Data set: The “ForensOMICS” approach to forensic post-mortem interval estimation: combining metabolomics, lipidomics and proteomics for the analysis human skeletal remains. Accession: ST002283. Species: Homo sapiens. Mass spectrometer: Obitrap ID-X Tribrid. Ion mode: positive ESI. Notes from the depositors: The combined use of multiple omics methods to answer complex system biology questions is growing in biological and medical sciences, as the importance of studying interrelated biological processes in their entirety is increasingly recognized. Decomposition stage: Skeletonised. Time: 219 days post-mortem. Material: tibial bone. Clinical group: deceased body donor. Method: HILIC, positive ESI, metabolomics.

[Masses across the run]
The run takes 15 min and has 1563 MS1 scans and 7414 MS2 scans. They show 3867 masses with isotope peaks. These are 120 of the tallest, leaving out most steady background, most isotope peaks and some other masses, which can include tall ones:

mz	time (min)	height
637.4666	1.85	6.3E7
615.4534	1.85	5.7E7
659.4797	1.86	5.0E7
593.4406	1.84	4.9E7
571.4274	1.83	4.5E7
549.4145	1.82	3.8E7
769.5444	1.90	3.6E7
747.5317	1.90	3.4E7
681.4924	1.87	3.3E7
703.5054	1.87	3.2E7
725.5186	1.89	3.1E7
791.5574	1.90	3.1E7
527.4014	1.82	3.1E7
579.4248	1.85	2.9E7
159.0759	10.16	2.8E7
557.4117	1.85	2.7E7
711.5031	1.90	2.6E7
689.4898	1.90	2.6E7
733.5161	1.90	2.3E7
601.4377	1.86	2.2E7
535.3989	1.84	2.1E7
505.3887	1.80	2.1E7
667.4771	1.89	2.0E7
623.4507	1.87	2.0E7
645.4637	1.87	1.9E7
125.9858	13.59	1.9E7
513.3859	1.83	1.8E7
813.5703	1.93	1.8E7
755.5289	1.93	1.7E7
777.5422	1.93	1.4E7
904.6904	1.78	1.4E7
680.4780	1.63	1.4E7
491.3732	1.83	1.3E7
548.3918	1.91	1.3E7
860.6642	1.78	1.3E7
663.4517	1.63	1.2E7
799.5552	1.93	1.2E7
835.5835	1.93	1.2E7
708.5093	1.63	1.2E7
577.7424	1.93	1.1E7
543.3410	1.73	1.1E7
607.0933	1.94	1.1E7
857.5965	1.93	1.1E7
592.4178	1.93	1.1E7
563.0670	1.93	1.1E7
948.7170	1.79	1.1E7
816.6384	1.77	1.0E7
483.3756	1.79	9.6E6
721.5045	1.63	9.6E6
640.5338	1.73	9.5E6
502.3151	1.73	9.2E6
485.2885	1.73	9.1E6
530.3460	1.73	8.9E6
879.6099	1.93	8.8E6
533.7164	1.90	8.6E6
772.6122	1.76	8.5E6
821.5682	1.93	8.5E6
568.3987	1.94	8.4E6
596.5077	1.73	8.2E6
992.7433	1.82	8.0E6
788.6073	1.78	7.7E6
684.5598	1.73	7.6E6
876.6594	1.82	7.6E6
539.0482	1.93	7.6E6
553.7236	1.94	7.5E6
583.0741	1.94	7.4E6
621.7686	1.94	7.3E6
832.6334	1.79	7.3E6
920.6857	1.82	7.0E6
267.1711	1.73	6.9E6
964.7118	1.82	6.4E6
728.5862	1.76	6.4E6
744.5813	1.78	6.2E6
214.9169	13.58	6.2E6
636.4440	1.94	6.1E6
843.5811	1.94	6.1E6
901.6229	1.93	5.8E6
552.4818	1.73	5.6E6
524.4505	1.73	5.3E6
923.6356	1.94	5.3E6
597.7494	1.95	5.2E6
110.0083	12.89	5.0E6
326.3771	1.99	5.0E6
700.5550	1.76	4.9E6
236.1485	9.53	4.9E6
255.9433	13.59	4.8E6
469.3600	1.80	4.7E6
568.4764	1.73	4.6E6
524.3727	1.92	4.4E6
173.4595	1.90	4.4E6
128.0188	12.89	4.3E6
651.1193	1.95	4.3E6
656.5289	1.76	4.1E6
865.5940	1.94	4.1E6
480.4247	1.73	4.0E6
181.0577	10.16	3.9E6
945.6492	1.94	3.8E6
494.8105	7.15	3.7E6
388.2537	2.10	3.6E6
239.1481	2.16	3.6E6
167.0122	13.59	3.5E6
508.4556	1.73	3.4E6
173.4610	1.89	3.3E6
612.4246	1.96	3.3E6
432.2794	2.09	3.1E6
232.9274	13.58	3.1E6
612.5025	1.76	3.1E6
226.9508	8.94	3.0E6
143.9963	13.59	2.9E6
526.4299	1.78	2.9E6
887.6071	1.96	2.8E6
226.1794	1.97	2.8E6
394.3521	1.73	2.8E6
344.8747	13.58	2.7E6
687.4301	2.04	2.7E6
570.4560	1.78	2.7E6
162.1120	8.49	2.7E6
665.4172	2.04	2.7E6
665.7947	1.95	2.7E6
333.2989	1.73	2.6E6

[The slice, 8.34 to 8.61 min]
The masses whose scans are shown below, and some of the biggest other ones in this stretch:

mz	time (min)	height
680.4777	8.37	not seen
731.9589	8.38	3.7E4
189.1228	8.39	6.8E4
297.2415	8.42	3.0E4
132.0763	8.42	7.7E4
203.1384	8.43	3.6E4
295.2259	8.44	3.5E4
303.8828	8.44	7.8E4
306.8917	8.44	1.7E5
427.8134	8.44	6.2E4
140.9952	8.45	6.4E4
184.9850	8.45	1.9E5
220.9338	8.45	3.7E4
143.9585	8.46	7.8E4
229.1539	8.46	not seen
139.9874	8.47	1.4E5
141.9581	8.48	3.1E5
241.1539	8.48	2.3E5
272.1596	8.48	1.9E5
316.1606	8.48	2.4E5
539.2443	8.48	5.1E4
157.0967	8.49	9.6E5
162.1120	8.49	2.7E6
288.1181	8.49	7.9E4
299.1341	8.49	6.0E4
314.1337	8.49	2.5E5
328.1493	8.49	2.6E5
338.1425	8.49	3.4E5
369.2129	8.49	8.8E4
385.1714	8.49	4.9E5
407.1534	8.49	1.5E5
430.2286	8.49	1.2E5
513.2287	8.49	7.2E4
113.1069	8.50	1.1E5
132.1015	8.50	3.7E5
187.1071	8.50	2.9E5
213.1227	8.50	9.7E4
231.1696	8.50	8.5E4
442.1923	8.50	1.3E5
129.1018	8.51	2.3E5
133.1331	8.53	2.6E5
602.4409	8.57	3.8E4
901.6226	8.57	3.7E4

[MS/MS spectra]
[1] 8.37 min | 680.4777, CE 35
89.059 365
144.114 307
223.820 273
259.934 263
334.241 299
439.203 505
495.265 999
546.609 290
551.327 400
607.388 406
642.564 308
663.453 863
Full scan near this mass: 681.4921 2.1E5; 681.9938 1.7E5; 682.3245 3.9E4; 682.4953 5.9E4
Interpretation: Likely formula C42H63O4P ([M+NH4]+, ion C42H67NO4P+).

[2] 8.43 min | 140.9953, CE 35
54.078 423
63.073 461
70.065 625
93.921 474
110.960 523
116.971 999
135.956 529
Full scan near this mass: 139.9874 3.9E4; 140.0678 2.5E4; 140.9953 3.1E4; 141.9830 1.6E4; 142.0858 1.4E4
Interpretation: Reads as inorganic or metal-containing ion. This scan alone may not settle the call.

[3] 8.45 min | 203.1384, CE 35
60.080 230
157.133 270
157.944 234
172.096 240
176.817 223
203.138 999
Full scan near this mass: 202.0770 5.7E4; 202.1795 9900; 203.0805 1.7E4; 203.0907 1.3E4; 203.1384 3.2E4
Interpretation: Ion formula C9H19N2O3+; adduct and structure open. Likely class: Carboxylic acids and derivatives.
Peak assignments: 203.138: C9H19N2O3+ (precursor); 172.096: C8H14NO3+ loss of CH5N; 157.133: C8H17N2O+ loss of CH2O2; 60.080: C3H10N+ loss of C6H9NO3

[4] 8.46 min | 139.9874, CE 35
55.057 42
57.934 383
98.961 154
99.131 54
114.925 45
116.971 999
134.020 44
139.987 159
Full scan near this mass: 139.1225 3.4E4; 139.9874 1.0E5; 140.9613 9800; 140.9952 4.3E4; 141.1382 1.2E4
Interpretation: Reads as inorganic or metal-containing ion.

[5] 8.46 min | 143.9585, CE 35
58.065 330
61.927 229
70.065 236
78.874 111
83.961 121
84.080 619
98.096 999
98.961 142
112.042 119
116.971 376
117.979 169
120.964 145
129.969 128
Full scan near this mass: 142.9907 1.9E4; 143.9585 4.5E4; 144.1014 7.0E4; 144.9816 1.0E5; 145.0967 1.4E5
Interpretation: Formula: undetermined. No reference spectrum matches. The spectrum may be mixed.

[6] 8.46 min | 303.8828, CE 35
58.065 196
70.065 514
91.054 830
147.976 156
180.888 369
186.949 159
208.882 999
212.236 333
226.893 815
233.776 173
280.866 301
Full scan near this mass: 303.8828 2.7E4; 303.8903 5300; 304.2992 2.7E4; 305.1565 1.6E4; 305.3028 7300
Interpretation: Reads as inorganic or metal-containing ion. This scan alone may not settle the call. The spectrum may be mixed.

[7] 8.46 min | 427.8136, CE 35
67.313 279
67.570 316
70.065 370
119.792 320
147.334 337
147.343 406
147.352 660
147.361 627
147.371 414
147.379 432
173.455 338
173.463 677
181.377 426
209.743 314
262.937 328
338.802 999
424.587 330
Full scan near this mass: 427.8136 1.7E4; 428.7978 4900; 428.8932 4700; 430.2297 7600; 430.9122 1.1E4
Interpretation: Reads as inorganic or metal-containing ion. This scan alone may not settle the call.

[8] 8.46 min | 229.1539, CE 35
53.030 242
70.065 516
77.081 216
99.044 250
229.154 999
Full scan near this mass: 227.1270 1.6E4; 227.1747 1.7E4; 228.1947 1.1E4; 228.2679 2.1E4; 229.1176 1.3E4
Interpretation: Likely formula C11H20N2O3 ([M+H]+, ion C11H21N2O3+). Likely class: Carboxylic acids and derivatives.
Peak assignments: 229.154: C11H21N2O3+ (precursor); 99.044: C5H7O2+ loss of C6H14N2O; 70.065: C4H8N+ loss of C7H13NO3

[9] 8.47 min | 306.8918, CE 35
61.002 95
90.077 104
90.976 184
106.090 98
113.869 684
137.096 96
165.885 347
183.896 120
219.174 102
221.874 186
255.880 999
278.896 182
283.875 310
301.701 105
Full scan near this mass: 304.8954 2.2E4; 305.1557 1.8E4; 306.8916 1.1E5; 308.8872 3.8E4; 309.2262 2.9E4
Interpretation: Reads as inorganic or metal-containing ion.

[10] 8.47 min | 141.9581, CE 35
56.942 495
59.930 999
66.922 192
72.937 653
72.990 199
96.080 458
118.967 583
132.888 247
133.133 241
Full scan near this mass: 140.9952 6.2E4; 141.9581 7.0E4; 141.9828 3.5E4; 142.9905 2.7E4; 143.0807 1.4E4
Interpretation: Reads as inorganic or metal-containing ion.

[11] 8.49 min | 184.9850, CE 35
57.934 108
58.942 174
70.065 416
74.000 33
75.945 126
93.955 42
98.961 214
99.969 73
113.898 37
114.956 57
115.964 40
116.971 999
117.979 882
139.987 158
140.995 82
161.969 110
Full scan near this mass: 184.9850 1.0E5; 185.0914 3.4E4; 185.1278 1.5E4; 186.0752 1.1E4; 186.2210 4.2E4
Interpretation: Reads as inorganic or metal-containing ion.

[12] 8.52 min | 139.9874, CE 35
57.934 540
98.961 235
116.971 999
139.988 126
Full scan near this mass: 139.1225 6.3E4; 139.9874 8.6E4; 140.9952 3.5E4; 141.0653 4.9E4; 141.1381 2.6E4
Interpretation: Reads as inorganic or metal-containing ion.

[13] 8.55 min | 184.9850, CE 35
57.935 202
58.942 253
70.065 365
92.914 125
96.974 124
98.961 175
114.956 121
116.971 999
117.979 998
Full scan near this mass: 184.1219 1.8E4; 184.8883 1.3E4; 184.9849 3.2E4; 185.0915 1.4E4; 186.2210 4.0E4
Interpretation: Reads as inorganic or metal-containing ion.

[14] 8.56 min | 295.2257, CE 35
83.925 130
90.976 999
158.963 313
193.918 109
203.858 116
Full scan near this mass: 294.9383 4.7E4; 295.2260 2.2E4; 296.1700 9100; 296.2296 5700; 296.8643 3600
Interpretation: Ion formula probably C18H31O3+. This scan alone may not settle the call. Some main peaks are unassigned, so the spectrum may be mixed. The spectrum may be mixed.

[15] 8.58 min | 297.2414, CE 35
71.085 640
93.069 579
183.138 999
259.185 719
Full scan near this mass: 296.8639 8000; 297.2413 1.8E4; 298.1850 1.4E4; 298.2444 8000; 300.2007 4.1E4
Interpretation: Ion formula C18H33O3+; adduct and structure open.
Peak assignments: 183.138: C11H19O2+ loss of C7H14O; 93.069: C7H9+; 71.085: C5H11+

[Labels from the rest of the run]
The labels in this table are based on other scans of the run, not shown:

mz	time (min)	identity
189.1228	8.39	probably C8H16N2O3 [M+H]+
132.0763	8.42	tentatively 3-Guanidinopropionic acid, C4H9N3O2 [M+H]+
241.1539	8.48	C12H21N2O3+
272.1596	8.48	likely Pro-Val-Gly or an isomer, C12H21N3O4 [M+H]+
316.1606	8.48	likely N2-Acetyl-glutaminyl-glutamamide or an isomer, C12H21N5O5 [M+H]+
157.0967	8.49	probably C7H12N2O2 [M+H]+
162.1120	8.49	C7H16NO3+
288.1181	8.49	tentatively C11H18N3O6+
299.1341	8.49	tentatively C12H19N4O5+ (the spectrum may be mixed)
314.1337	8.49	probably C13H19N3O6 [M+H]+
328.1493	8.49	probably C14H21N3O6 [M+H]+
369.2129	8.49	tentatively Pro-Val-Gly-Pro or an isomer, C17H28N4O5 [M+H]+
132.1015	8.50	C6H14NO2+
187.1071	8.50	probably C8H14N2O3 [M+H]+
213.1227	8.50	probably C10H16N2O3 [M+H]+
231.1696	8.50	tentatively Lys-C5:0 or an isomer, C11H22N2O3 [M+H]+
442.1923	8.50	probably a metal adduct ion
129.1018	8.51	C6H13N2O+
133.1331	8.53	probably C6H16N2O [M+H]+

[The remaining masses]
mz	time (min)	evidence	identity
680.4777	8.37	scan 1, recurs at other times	probably C42H63O4P [M+NH4]+ (not in the survey scan, so doubtful) (perhaps background, or a peak's tail)
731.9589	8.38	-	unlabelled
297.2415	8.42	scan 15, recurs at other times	C18H33O3+ (perhaps background, or a peak's tail)
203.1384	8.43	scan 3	C9H19N2O3+
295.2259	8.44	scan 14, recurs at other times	tentatively C18H31O3+ (the spectrum may be mixed) (perhaps background, or a peak's tail)
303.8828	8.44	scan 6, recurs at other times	probably an inorganic or metal-containing ion (perhaps background, or a peak's tail)
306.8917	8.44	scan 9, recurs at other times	probably an inorganic or metal-containing ion (perhaps background, or a peak's tail)
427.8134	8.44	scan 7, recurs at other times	probably an inorganic or metal-containing ion (perhaps background, or a peak's tail)
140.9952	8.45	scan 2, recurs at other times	probably an inorganic or metal-containing ion (perhaps background, or a peak's tail)
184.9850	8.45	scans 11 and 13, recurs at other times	probably an inorganic or metal-containing ion (perhaps background, or a peak's tail)
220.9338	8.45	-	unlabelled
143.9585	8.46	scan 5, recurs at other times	unlabelled (perhaps background, or a peak's tail)
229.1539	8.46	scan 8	probably C11H20N2O3 [M+H]+ (not in the survey scan, so doubtful)
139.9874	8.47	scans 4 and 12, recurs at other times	probably an inorganic or metal-containing ion (perhaps background, or a peak's tail)
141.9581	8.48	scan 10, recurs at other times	probably an inorganic or metal-containing ion (perhaps background, or a peak's tail)
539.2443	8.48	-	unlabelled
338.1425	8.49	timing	probably [M+Na]+ of the molecule that gives 316.1606 (likely N2-Acetyl-glutaminyl-glutamamide or an isomer)
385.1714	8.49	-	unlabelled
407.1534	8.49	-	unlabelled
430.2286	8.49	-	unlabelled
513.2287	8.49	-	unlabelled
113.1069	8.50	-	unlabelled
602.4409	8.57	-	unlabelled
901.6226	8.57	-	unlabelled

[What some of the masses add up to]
- At 8.48 min, 2 masses probably come from one molecule, likely N2-Acetyl-glutaminyl-glutamamide or an isomer (C12H21N5O5): 316.1606 [M+H]+ and 338.1425 [M+Na]+.